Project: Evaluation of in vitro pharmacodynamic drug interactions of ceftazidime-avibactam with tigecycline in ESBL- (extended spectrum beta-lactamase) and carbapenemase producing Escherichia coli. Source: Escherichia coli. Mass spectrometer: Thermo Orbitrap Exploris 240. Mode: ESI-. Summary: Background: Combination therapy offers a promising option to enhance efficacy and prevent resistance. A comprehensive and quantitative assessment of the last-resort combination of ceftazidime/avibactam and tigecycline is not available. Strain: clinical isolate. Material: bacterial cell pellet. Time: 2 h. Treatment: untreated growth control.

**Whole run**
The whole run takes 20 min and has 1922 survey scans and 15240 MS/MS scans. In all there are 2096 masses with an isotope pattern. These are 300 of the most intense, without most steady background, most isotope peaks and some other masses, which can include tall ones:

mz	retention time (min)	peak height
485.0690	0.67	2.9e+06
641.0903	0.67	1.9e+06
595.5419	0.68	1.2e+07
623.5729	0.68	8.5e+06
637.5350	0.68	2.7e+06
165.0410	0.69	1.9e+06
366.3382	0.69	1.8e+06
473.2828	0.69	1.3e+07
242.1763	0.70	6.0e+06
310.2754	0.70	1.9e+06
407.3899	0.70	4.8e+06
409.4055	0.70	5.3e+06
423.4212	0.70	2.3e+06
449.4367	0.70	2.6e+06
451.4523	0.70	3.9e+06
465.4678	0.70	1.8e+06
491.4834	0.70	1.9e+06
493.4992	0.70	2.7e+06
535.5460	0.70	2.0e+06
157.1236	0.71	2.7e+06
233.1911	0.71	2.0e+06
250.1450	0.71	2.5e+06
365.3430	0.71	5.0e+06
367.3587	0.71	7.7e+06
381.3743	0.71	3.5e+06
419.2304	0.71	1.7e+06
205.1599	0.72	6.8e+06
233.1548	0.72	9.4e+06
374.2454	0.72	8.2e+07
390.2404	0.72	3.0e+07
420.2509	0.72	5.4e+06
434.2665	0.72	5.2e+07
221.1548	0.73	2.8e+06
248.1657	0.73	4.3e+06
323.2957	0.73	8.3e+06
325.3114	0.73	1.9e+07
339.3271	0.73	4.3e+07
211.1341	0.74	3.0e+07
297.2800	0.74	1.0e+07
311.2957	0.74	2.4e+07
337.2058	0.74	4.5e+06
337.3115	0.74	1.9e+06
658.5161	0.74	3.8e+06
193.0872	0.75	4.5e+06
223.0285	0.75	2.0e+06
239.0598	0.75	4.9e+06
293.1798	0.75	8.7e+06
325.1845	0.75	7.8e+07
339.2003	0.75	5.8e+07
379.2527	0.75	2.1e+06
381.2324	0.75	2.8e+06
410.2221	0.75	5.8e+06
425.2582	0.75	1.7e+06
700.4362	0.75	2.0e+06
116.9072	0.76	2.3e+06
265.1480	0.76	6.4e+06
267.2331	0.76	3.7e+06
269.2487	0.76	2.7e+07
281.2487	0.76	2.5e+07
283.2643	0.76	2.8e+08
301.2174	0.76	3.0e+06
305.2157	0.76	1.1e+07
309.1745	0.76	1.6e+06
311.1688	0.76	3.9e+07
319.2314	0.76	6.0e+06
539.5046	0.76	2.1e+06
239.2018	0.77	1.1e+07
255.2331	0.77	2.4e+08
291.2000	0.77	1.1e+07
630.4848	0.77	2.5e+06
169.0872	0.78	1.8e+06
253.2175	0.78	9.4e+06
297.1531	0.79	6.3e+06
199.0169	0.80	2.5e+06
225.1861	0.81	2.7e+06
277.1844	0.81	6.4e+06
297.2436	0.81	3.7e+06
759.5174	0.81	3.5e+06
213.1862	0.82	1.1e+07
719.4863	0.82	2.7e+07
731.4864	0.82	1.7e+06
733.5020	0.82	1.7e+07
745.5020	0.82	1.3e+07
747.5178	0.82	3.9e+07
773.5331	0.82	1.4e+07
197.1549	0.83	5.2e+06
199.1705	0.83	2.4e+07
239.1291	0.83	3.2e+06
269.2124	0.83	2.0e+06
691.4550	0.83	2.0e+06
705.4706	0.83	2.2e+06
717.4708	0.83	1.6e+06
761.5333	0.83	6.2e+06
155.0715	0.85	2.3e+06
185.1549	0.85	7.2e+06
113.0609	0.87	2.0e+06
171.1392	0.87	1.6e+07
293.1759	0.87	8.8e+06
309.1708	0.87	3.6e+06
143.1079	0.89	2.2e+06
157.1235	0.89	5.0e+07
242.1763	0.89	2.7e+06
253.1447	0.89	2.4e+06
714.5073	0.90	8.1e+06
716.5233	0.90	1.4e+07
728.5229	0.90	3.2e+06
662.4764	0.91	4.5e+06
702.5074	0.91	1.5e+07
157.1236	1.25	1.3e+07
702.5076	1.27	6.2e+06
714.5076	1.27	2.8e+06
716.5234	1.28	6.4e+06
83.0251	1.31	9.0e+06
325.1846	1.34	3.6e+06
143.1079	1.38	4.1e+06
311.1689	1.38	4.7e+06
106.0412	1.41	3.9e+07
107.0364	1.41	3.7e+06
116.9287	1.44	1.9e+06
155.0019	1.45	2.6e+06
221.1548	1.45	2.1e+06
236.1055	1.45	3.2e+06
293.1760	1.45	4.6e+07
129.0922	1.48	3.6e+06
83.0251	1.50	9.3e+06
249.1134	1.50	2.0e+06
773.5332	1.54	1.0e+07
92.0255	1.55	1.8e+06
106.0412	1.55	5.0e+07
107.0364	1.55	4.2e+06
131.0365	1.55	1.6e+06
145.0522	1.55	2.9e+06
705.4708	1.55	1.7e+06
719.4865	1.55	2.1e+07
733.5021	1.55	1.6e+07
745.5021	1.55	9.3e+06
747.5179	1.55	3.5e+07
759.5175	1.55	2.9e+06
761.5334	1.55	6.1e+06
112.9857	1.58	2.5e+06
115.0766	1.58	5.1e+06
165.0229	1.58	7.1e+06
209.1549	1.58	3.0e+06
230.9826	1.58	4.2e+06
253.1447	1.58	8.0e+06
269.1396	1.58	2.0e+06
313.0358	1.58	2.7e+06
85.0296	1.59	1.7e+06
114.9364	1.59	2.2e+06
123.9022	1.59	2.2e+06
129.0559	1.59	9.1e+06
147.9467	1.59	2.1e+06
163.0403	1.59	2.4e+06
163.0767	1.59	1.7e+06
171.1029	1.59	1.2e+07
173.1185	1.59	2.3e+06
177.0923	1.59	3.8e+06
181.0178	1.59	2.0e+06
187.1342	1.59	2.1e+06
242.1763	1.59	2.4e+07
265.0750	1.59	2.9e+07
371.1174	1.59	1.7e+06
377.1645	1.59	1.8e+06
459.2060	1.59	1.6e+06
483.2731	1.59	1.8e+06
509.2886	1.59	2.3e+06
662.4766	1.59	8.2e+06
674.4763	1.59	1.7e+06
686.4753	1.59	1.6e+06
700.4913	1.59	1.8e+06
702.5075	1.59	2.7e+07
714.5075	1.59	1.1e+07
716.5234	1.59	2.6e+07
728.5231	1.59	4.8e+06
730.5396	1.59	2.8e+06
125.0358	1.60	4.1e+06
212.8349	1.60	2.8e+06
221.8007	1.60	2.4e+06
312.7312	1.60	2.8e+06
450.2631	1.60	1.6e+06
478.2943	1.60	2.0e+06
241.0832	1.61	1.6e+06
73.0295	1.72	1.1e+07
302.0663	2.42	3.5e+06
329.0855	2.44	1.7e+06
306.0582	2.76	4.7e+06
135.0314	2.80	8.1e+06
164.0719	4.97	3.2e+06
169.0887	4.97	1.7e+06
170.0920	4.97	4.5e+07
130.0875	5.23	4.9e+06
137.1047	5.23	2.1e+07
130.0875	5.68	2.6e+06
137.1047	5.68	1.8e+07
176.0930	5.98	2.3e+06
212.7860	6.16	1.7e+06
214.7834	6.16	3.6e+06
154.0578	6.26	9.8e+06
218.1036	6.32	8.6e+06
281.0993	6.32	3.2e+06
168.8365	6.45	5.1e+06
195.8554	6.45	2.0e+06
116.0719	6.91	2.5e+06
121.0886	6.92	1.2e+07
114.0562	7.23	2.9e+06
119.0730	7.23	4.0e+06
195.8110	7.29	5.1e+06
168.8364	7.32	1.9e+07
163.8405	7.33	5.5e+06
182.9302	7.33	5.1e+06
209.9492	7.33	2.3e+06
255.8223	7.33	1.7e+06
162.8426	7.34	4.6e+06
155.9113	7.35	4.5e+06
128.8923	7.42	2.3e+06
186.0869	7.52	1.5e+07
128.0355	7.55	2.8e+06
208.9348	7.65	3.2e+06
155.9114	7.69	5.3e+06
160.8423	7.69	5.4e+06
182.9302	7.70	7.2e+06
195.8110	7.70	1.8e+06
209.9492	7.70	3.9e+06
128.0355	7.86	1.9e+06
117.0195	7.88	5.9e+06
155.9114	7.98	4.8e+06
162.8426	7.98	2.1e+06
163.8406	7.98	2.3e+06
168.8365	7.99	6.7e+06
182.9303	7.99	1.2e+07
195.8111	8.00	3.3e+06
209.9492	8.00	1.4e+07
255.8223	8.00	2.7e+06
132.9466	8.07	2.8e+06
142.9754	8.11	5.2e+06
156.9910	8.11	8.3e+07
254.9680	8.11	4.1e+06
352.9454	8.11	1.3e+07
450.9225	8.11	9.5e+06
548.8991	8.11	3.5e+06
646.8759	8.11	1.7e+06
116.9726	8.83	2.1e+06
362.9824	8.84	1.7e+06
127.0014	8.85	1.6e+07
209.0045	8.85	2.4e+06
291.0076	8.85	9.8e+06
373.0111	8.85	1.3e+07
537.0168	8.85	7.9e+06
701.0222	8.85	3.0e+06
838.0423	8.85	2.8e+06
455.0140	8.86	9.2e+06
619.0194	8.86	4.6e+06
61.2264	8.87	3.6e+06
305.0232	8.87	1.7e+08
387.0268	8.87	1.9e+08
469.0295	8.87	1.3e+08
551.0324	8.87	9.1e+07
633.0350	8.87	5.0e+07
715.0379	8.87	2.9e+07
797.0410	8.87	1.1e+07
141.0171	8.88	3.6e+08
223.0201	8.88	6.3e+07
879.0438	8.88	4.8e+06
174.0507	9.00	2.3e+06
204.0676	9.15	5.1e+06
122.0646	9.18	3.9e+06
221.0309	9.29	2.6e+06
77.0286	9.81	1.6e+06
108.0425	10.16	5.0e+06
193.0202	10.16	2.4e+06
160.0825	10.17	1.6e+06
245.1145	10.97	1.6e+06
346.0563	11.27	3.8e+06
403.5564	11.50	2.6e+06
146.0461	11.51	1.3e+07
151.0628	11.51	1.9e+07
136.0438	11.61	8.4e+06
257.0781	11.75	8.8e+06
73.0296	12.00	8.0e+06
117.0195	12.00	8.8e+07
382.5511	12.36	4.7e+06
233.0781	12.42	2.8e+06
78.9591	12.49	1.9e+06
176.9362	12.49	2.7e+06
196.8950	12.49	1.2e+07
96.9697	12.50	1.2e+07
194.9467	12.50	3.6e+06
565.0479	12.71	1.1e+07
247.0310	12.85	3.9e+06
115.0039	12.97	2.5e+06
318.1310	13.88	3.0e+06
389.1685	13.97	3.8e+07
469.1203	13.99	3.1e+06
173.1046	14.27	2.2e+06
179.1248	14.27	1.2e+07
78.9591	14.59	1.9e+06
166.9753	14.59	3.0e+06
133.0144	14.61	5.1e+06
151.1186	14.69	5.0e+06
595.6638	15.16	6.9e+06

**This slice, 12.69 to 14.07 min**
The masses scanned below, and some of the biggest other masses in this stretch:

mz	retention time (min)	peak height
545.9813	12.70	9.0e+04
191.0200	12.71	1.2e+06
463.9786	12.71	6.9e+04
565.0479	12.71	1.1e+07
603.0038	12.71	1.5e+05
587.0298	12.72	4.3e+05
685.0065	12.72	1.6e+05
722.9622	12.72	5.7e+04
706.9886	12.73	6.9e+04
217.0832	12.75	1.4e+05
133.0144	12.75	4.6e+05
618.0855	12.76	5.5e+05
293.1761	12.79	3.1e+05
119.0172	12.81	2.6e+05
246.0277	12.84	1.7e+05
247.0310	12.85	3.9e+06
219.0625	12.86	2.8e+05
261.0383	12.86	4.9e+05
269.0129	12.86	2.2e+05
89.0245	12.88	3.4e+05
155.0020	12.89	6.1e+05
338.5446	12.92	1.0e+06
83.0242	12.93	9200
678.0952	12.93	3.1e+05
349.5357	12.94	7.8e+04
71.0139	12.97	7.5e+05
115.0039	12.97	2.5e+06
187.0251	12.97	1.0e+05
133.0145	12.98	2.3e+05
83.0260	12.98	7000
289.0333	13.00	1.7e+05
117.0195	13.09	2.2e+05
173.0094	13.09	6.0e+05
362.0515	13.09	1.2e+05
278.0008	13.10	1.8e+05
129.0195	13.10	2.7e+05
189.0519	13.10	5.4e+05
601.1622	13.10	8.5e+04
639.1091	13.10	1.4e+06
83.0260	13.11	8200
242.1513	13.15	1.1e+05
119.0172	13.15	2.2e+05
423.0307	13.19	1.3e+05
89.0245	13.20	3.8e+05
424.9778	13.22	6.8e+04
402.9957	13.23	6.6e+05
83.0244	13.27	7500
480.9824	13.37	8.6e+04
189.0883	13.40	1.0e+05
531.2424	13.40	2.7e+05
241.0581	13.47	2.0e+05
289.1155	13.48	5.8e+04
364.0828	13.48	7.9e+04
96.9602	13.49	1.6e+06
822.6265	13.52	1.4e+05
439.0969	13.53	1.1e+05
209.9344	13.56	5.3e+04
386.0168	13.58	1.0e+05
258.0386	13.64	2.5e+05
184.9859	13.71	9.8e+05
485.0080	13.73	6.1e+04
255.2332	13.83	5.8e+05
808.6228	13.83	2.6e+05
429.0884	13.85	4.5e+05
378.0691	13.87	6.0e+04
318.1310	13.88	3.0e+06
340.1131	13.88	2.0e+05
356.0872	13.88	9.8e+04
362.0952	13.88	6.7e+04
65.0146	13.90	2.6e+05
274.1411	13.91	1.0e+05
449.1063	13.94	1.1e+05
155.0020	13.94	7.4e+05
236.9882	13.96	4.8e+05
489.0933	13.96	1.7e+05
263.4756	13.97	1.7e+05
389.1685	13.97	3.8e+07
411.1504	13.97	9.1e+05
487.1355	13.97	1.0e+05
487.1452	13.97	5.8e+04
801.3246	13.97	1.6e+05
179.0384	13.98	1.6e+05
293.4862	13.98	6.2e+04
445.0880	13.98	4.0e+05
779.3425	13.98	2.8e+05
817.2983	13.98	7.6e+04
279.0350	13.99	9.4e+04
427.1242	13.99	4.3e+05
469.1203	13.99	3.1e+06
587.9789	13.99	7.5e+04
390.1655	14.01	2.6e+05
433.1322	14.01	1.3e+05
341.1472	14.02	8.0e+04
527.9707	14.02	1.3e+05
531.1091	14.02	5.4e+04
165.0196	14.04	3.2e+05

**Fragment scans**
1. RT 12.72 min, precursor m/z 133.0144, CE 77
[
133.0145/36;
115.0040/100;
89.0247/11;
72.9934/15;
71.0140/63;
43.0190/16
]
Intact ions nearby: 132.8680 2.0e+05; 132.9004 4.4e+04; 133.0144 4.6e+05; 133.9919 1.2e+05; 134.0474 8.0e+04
[M-H]- of Malic acid (C4H6O5); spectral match. O=C(O)CC(O)C(=O)O.
Fragment ions: m/z 43.0190 C2H3O- (loss of C2H2O4); m/z 71.0140 C3H3O2- (loss of CH2O3); m/z 72.9934 C2HO3- (loss of C2H4O2); m/z 89.0247 C3H5O3- (loss of CO2); m/z 115.0040 C4H3O4- (loss of H2O); m/z 133.0145 C4H5O5- precursor

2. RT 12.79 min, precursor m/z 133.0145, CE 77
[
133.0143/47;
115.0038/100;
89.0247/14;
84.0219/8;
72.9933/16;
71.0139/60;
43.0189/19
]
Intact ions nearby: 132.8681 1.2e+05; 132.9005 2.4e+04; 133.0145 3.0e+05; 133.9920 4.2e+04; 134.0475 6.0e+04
Neutral formula C4H6O5 ([M-H]-); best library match Malic acid, SMILES O=C(O)CC(O)C(=O)O.
Fragment ions: m/z 43.0189 C2H3O- (loss of C2H2O4); m/z 71.0139 C3H3O2- (loss of CH2O3); m/z 72.9933 C2HO3- (loss of C2H4O2); m/z 89.0247 C3H5O3- (loss of CO2); m/z 115.0038 C4H3O4- (loss of H2O); m/z 133.0143 C4H5O5- precursor

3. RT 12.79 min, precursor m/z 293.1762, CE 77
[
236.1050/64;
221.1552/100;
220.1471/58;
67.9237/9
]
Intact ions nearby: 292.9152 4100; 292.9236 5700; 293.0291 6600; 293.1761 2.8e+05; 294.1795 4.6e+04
Likely formula C17H26O4 ([M-H]-, ion C17H25O4-).
Fragment ions: m/z 220.1471 C14H20O2-•; m/z 221.1552 C14H21O2- (loss of C3H4O2); m/z 236.1050 C13H16O4-•
Candidates for C17H26O4 [M-H]-, with the chance of each: 0.36 CC(C)(C)C1=CC(O)(CCC(=O)O)C=C(C(C)(C)C)C1=O; 0.04 CCOC(=O)C1=CC(O)(C(C)(C)C)C(=O)C(C(C)(C)C)=C1; 0.04 (3,5-ditert-butyl-4-hydroxyphenyl) 3-hydroxypropanoate, CC(C)(C)c1cc(OC(=O)CCO)cc(C(C)(C)C)c1O; 0.56 other

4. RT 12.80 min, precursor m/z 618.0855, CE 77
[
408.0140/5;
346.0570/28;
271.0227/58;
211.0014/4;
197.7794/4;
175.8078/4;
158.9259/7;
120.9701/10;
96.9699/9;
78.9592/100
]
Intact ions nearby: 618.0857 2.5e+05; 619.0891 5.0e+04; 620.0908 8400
Composition C17H26N5O16P2-; not identified further.
Fragment ions: m/z 78.9592 O3P-; m/z 96.9699 H2O4P-; m/z 120.9701 C2H2O4P-

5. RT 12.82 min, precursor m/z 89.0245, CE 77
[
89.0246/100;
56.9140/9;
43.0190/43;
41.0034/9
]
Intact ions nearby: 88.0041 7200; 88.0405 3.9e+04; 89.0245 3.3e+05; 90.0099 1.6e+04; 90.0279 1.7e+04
Composition C3H5O3-; not identified further.
Fragment ions: m/z 41.0034 C2HO- (loss of CH4O2); m/z 43.0190 C2H3O- (loss of CH2O2); m/z 89.0246 C3H5O3- precursor

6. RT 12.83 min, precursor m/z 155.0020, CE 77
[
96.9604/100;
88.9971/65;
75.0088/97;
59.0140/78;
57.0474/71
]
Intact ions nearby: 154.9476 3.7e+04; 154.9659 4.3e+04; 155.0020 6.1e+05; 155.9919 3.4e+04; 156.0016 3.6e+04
Composition C3H7O5S-; not identified further.
Fragment ions: m/z 59.0140 C2H3O2- (loss of CH4O3S); m/z 75.0088 C2H3O3- (loss of CH4O2S); m/z 96.9604 HO4S- (loss of C3H6O)
Candidates for C3H8O5S [M-H]-, with the chance of each: 0.14 2-hydroxypropan-2-yl hydrogen sulfate, CC(C)(O)OS(=O)(=O)O; 0.04 LLQ, O=S(=O)(O)CC(O)CO; 0.82 other

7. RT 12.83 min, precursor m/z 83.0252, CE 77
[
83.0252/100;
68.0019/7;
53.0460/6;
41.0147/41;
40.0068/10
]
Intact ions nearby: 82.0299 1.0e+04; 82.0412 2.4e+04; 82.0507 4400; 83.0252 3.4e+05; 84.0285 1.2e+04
Likely formula C3H4N2O ([M-H]-, ion C3H3N2O-).
Fragment ions: m/z 68.0019 C2N2O-•; m/z 83.0252 C3H3N2O- precursor
Candidates for C3H4N2O [M-H]-, with the chance of each: 0.43 N-cyanoacetamide, CC(=O)NC#N; 0.57 other

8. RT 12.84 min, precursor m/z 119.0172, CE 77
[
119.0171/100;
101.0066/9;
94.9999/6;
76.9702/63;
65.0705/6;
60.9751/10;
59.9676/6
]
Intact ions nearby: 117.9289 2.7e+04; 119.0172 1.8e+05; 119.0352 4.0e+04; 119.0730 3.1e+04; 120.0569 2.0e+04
Best ion formula, uncertain: C4H7O2S-. Class: Sulfonyls.
Fragment ions: m/z 60.9751 CHOS- (loss of C3H6O); m/z 76.9702 CHO2S- (loss of C3H6); m/z 101.0066 C4H5OS- (loss of H2O); m/z 119.0171 C4H7O2S- precursor

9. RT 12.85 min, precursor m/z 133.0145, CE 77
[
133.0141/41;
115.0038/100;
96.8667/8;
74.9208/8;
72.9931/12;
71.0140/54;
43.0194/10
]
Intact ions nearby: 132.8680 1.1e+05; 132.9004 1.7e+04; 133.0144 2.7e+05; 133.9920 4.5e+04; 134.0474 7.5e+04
Composition C4H5O5-; not identified further.
Fragment ions: m/z 43.0194 C2H3O- (loss of C2H2O4); m/z 71.0140 C3H3O2- (loss of CH2O3); m/z 72.9931 C2HO3- (loss of C2H4O2); m/z 115.0038 C4H3O4- (loss of H2O); m/z 133.0141 C4H5O5- precursor

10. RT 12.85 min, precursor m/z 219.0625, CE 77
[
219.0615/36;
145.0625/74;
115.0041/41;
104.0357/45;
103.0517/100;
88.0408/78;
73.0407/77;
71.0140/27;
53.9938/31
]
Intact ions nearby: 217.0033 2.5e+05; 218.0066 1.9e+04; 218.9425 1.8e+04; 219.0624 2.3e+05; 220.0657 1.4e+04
Composition C7H11N2O6-; not identified further.
Fragment ions: m/z 71.0140 C3H3O2-; m/z 73.0407 C2H5N2O-; m/z 88.0408 C3H6NO2-; m/z 103.0517 C3H7N2O2-; m/z 104.0357 C3H6NO3-; m/z 115.0041 C4H3O4-; m/z 145.0625 C5H9N2O3- (loss of C2H2O3); m/z 219.0615 C7H11N2O6- precursor

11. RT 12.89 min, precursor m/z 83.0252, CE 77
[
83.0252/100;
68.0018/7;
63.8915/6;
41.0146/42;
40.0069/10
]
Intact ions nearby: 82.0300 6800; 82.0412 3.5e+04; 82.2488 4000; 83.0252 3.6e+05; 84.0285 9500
Likely formula C3H4N2O ([M-H]-, ion C3H3N2O-).
Fragment ions: m/z 68.0018 C2N2O-•; m/z 83.0252 C3H3N2O- precursor
Candidates for C3H4N2O [M-H]-, with the chance of each: 0.43 N-cyanoacetamide, CC(=O)NC#N; 0.57 other

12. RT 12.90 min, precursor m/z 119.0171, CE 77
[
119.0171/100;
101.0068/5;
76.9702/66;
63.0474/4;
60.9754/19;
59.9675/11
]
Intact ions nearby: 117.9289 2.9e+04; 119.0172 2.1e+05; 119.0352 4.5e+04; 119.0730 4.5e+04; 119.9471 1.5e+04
Best ion formula, uncertain: C4H7O2S-. Class: Sulfonyls.
Fragment ions: m/z 60.9754 CHOS- (loss of C3H6O); m/z 76.9702 CHO2S- (loss of C3H6); m/z 101.0068 C4H5OS- (loss of H2O); m/z 119.0171 C4H7O2S- precursor

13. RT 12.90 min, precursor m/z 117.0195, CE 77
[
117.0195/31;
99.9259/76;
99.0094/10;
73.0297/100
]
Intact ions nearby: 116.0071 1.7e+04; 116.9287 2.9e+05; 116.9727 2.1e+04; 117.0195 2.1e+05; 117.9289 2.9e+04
Composition C4H5O4-; not identified further.
Fragment ions: m/z 73.0297 C3H5O2- (loss of CO2); m/z 99.0094 C4H3O3- (loss of H2O); m/z 117.0195 C4H5O4- precursor

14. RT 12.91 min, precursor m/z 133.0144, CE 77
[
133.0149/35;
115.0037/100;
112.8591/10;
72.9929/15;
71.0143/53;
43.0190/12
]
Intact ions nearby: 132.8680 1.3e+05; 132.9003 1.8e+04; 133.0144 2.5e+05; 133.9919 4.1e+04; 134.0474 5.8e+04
Composition C4H5O5-; not identified further.
Fragment ions: m/z 43.0190 C2H3O- (loss of C2H2O4); m/z 71.0143 C3H3O2- (loss of CH2O3); m/z 72.9929 C2HO3- (loss of C2H4O2); m/z 115.0037 C4H3O4- (loss of H2O); m/z 133.0149 C4H5O5- precursor

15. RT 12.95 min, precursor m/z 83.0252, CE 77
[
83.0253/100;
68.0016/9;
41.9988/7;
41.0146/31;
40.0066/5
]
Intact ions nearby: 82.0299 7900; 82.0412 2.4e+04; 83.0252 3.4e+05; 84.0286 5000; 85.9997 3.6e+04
Likely formula C3H4N2O ([M-H]-, ion C3H3N2O-).
Fragment ions: m/z 41.9988 CNO- (loss of C2H3N); m/z 68.0016 C2N2O-•; m/z 83.0253 C3H3N2O- precursor
Candidates for C3H4N2O [M-H]-, with the chance of each: 0.43 N-cyanoacetamide, CC(=O)NC#N; 0.57 other

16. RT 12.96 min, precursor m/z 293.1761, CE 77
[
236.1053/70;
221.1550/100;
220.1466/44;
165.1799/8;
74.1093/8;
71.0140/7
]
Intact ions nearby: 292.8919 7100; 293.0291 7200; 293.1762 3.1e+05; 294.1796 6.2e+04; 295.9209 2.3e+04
Composition C17H25O4-; not identified further.
Fragment ions: m/z 71.0140 C3H3O2-; m/z 220.1466 C14H20O2-•; m/z 221.1550 C14H21O2- (loss of C3H4O2); m/z 236.1053 C13H16O4-•

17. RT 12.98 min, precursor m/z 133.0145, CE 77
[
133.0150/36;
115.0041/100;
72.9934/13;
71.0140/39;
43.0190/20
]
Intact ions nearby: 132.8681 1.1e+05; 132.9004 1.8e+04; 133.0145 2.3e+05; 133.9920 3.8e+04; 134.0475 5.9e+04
Composition C4H5O5-; not identified further.
Fragment ions: m/z 43.0190 C2H3O- (loss of C2H2O4); m/z 71.0140 C3H3O2- (loss of CH2O3); m/z 72.9934 C2HO3- (loss of C2H4O2); m/z 115.0041 C4H3O4- (loss of H2O); m/z 133.0150 C4H5O5- precursor

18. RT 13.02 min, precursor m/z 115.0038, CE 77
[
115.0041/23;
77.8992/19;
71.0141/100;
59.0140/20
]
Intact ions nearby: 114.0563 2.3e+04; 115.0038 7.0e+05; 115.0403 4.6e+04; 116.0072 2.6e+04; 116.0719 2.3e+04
Likely formula C4H4O4 ([M-H]-, ion C4H3O4-).
Fragment ions: m/z 59.0140 C2H3O2- (loss of C2O2); m/z 71.0141 C3H3O2- (loss of CO2); m/z 115.0041 C4H3O4- precursor
Candidates for C4H4O4 [M-H]-, with the chance of each: 0.36 Fumaric acid, O=C(O)C=CC(=O)O; 0.04 3-formyloxirane-2-carboxylic acid, O=CC1OC1C(=O)O; 0.60 other

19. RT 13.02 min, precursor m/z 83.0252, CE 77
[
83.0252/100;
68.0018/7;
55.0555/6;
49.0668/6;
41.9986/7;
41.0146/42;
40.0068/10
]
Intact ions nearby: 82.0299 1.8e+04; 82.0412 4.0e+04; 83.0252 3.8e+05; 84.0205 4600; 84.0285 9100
Likely formula C3H4N2O ([M-H]-, ion C3H3N2O-).
Fragment ions: m/z 41.9986 CNO- (loss of C2H3N); m/z 68.0018 C2N2O-•; m/z 83.0252 C3H3N2O- precursor
Candidates for C3H4N2O [M-H]-, with the chance of each: 0.43 N-cyanoacetamide, CC(=O)NC#N; 0.57 other

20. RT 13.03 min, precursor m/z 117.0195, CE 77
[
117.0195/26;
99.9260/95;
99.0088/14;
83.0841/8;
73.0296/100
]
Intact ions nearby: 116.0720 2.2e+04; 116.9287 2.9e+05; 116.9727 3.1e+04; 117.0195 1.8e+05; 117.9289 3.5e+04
Composition C4H5O4-; not identified further.
Fragment ions: m/z 73.0296 C3H5O2- (loss of CO2); m/z 99.0088 C4H3O3- (loss of H2O); m/z 117.0195 C4H5O4- precursor

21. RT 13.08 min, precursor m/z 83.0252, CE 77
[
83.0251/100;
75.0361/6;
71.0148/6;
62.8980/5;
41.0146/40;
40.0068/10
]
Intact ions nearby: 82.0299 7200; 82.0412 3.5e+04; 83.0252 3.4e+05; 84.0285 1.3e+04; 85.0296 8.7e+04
Composition C3H3N2O-; not identified further.
Candidates for C3H4N2O [M-H]-, with the chance of each: 0.28 1,3-Dihydroimidazol-2-one, O=c1[nH]cc[nH]1; 0.06 4H-1,3-oxazol-5-imine, N=C1CN=CO1; 0.05 Cyanoacetamide, N#CCC(N)=O; 0.61 other

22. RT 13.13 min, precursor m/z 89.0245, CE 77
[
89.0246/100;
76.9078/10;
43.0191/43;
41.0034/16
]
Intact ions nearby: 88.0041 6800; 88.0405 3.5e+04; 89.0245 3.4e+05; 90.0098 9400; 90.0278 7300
Composition C3H5O3-; not identified further.
Fragment ions: m/z 41.0034 C2HO- (loss of CH4O2); m/z 43.0191 C2H3O- (loss of CH2O2); m/z 89.0246 C3H5O3- precursor

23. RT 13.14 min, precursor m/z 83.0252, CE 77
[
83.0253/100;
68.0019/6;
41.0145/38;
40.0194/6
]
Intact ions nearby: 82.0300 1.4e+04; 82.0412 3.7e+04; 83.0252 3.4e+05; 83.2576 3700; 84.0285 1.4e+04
Likely formula C3H4N2O ([M-H]-, ion C3H3N2O-).
Fragment ions: m/z 40.0194 C2H2N- (loss of HNCO); m/z 68.0019 C2N2O-•; m/z 83.0253 C3H3N2O- precursor
Candidates for C3H4N2O [M-H]-, with the chance of each: 0.43 N-cyanoacetamide, CC(=O)NC#N; 0.57 other

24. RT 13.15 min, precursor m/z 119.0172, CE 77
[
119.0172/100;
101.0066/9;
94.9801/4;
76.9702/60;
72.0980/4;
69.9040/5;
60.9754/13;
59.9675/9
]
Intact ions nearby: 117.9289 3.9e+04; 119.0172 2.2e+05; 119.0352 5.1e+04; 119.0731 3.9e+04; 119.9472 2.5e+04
Best ion formula, uncertain: C4H7O2S-. Class: Sulfonyls.
Fragment ions: m/z 60.9754 CHOS- (loss of C3H6O); m/z 76.9702 CHO2S- (loss of C3H6); m/z 101.0066 C4H5OS- (loss of H2O); m/z 119.0172 C4H7O2S- precursor

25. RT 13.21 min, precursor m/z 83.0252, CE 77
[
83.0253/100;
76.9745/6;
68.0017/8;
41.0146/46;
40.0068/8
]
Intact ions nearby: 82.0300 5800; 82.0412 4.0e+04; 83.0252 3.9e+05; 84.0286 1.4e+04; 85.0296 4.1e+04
Likely formula C3H4N2O ([M-H]-, ion C3H3N2O-).
Fragment ions: m/z 68.0017 C2N2O-•; m/z 83.0253 C3H3N2O- precursor
Candidates for C3H4N2O [M-H]-, with the chance of each: 0.43 N-cyanoacetamide, CC(=O)NC#N; 0.57 other

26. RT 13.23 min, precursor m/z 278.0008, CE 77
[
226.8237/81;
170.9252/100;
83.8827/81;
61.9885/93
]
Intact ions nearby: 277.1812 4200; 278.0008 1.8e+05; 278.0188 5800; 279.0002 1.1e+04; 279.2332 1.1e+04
Reads as inorganic or metal-containing ion.

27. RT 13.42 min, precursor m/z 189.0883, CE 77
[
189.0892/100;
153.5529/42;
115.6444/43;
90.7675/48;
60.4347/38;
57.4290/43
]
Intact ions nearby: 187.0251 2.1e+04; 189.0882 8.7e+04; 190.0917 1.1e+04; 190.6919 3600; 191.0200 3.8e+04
Composition C7H13N2O4-; not identified further. This scan alone may not settle the call. Much of the strong signal is not assigned to this ion.

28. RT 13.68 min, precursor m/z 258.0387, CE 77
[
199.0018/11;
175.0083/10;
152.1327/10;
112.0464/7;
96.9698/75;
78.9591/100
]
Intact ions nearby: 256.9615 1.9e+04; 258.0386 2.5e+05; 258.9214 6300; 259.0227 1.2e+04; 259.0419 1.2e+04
Likely formula C6H14NO8P ([M-H]-, ion C6H13NO8P-).
Fragment ions: m/z 78.9591 O3P-; m/z 96.9698 H2O4P-; m/z 199.0018 C4H8O7P- (loss of C2H5NO)
Candidates for C6H14NO8P [M-H]-, with the chance of each: 0.28 Glucosamine 6-phosphate, NC1C(O)OC(COP(=O)(O)O)C(O)C1O; 0.10 NC(C=O)C(O)C(O)C(O)COP(=O)(O)O; 0.05 NC1OC(COP(=O)(O)O)C(O)C(O)C1O; 0.57 other

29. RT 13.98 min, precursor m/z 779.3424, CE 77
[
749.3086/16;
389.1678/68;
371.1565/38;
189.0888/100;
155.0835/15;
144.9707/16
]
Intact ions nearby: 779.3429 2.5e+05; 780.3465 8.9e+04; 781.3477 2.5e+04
Best ion formula, uncertain: C30H51N8O16-.
Fragment ions: m/z 155.0835 C7H11N2O2-; m/z 749.3086 C29H47N7O16-•

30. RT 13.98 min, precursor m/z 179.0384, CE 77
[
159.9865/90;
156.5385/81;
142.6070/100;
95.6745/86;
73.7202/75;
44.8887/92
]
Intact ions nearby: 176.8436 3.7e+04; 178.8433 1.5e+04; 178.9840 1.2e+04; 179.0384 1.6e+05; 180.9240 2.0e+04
Best ion formula, uncertain: C6H11O4S-. This scan alone may not settle the call. Much of the strong signal is not assigned to this ion.

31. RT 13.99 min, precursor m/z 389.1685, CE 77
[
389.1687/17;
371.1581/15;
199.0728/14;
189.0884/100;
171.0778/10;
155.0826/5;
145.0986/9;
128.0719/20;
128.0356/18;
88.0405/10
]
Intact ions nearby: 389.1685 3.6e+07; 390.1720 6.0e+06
[M-H]- of C15H26N4O8; probably alanyl-gamma-glutamyl-meso-diaminopimelic acid, CC(N)C(=O)NC(CCC(=O)NC(CCCC(N)C(=O)O)C(=O)O)C(=O)O or a near isomer.
Fragment ions: m/z 88.0405 C3H6NO2-; m/z 128.0356 C5H6NO3-; m/z 128.0719 C6H10NO2-; m/z 145.0986 C6H13N2O2-; m/z 155.0826 C7H11N2O2-; m/z 171.0778 C7H11N2O3-; m/z 189.0884 C7H13N2O4-; m/z 199.0728 C8H11N2O4-; m/z 371.1581 C15H23N4O7- (loss of H2O); m/z 389.1687 C15H25N4O8- precursor

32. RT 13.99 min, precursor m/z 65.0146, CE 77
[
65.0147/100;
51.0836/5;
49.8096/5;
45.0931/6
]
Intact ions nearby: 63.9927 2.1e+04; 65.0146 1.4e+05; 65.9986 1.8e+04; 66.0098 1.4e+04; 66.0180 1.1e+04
Best ion formula, uncertain: C3HN2-. This scan alone may not settle the call.

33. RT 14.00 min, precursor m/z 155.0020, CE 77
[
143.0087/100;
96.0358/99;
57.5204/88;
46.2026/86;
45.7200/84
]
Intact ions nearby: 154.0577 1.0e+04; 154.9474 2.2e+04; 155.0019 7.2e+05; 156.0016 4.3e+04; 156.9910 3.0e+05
Best ion formula, uncertain: C3H7O5S-. This scan alone may not settle the call. Much of the strong signal is not assigned to this ion.

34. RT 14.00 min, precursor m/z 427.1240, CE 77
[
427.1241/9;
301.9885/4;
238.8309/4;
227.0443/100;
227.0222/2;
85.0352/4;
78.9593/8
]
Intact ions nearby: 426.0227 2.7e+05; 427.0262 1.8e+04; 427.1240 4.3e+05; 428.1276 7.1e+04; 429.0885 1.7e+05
Candidate ion formulas, none certain: C13H24N4O10P- 0.83. If right, neutral C13H25N4O10P, [M-H]-. Assuming C13H24N4O10P-: assigned ions: 227.0443 C5H12N2O6P-, 78.9593 O3P-. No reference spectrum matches.

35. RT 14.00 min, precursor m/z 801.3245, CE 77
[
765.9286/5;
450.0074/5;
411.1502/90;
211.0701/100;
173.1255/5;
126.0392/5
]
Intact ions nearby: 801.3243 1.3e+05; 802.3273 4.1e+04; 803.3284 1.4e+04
Appears at about the same time as scan 31, and the two masses fit one molecule, C15H26N4O8, as [M-H]- there and [2M+Na-2H]- here. That would make the ion C30H50N8NaO16-.

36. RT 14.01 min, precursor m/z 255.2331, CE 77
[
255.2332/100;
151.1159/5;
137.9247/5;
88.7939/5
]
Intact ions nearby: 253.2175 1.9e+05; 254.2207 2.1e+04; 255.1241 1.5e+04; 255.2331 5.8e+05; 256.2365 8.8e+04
Composition C16H31O2-; not identified further. This scan alone may not settle the call.

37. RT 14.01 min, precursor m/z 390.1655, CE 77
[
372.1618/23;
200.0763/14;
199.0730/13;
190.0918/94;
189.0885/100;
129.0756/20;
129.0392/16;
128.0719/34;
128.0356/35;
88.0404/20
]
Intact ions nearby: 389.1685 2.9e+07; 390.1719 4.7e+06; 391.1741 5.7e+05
No confident formula. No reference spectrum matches. The spectrum may be mixed.

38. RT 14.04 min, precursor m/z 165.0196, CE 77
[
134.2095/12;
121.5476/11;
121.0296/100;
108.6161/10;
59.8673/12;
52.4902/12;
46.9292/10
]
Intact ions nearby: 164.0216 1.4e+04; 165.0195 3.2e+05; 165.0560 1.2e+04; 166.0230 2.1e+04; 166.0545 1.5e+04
Likely formula C8H6O4 ([M-H]-, ion C8H5O4-). This scan alone may not settle the call.
Fragment ions: m/z 121.0296 C7H5O2- (loss of CO2)

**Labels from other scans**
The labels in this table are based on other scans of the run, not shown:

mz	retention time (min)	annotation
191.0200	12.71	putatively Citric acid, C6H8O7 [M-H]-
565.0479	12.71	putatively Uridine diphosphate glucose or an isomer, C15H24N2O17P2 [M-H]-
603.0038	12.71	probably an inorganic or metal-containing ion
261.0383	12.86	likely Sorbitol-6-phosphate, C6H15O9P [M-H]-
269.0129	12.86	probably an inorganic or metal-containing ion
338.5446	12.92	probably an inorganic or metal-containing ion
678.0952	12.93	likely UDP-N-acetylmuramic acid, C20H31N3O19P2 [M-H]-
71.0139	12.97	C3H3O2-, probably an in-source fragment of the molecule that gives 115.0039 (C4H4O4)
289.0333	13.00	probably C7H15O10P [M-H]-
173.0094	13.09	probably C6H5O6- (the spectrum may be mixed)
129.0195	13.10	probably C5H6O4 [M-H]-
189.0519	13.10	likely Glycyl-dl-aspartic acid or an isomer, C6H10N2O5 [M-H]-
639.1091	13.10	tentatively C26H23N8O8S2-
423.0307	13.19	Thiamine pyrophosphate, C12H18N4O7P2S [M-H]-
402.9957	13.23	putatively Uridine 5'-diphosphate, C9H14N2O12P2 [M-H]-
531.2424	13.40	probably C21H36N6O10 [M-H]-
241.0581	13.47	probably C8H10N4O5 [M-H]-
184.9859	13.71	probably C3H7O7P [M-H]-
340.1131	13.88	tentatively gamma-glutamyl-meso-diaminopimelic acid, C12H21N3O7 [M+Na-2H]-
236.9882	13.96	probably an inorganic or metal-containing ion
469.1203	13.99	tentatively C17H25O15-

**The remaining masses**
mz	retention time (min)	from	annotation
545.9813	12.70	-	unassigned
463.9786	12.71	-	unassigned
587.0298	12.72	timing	probably [M+Na-2H]- of the molecule that gives 565.0479 (putatively Uridine diphosphate glucose or an isomer)
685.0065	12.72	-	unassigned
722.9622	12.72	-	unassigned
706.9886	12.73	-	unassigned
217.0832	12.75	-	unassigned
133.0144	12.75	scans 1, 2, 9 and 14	putatively Malic acid, C4H6O5 [M-H]-
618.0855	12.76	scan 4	C17H26N5O16P2-
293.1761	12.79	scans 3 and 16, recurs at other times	probably C17H26O4 [M-H]- (perhaps background, or a peak's tail)
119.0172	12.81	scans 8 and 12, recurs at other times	tentatively C4H7O2S- (perhaps background, or a peak's tail)
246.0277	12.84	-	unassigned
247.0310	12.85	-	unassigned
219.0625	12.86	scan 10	C7H11N2O6-
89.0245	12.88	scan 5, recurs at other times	C3H5O3- (perhaps background, or a peak's tail)
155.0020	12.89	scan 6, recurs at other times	C3H7O5S- (perhaps background, or a peak's tail)
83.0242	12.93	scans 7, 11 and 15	probably C3H4N2O [M-H]-
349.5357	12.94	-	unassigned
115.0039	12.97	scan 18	probably C4H4O4 [M-H]-
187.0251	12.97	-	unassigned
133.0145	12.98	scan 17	C4H5O5-
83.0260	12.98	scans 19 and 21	probably C3H4N2O [M-H]-
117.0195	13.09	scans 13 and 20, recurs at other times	C4H5O4- (perhaps background, or a peak's tail)
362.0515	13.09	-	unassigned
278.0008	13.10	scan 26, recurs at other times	probably an inorganic or metal-containing ion (perhaps background, or a peak's tail)
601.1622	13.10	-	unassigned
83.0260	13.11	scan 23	probably C3H4N2O [M-H]-
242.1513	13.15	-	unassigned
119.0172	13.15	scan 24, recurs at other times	tentatively C4H7O2S- (perhaps background, or a peak's tail)
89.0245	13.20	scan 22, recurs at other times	C3H5O3- (perhaps background, or a peak's tail)
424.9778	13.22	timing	probably [M+Na-2H]- of the molecule that gives 402.9957 (putatively Uridine 5'-diphosphate)
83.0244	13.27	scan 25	probably C3H4N2O [M-H]-
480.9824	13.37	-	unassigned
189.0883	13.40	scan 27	probably C7H13N2O4- (the spectrum may be mixed)
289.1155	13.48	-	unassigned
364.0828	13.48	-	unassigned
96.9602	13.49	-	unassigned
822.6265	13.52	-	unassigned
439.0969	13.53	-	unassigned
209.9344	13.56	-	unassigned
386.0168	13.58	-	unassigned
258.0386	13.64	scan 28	probably C6H14NO8P [M-H]-
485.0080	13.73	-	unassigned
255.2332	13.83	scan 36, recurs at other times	probably C16H31O2- (perhaps background, or a peak's tail)
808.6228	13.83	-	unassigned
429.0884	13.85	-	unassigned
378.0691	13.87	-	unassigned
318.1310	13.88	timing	probably [M-H]- of the molecule that gives 340.1131 (tentatively gamma-glutamyl-meso-diaminopimelic acid)
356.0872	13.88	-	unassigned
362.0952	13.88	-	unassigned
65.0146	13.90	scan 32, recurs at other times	tentatively C3HN2- (perhaps background, or a peak's tail)
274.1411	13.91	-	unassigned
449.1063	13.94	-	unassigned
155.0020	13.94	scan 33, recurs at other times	tentatively C3H7O5S- (the spectrum may be mixed) (perhaps background, or a peak's tail)
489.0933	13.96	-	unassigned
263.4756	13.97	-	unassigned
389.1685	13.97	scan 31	likely alanyl-gamma-glutamyl-meso-diaminopimelic acid or an isomer, C15H26N4O8 [M-H]-
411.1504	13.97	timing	probably [M+Na-2H]- of the molecule that gives 389.1685 (C15H26N4O8)
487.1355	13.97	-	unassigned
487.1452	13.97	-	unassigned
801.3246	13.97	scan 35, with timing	probably [2M+Na-2H]- of the molecule that gives 389.1685 (C15H26N4O8)
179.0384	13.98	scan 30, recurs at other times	tentatively C6H11O4S- (the spectrum may be mixed) (perhaps background, or a peak's tail)
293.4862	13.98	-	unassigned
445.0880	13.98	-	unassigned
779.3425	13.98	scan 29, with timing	probably [2M-H]- of the molecule that gives 389.1685 (C15H26N4O8)
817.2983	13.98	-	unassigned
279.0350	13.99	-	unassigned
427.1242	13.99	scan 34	unassigned
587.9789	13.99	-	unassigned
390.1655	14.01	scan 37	unassigned
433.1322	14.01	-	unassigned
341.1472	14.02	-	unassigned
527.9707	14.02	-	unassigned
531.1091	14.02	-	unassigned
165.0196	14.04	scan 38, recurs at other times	probably C8H6O4 [M-H]- (perhaps background, or a peak's tail)

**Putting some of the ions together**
- At 12.71 min, 2 masses probably come from one molecule, putatively Uridine diphosphate glucose or an isomer (C15H24N2O17P2): 565.0479 [M-H]- and 587.0298 [M+Na-2H]-.
- At 12.97 min, 2 masses probably come from one molecule, C4H4O4: 115.0039 [M-H]- and 71.0139 fragment.
- At 13.23 min, 2 masses probably come from one molecule, putatively Uridine 5'-diphosphate (C9H14N2O12P2): 402.9957 [M-H]- and 424.9778 [M+Na-2H]-.
- At 13.88 min, 2 masses probably come from one molecule, tentatively gamma-glutamyl-meso-diaminopimelic acid (C12H21N3O7): 340.1131 [M+Na-2H]- and 318.1310 [M-H]-.
- At 13.97 min, 4 masses probably come from one molecule, likely alanyl-gamma-glutamyl-meso-diaminopimelic acid or an isomer (C15H26N4O8): 389.1685 [M-H]-, 411.1504 [M+Na-2H]-, 779.3425 [2M-H]- and 801.3246 [2M+Na-2H]-.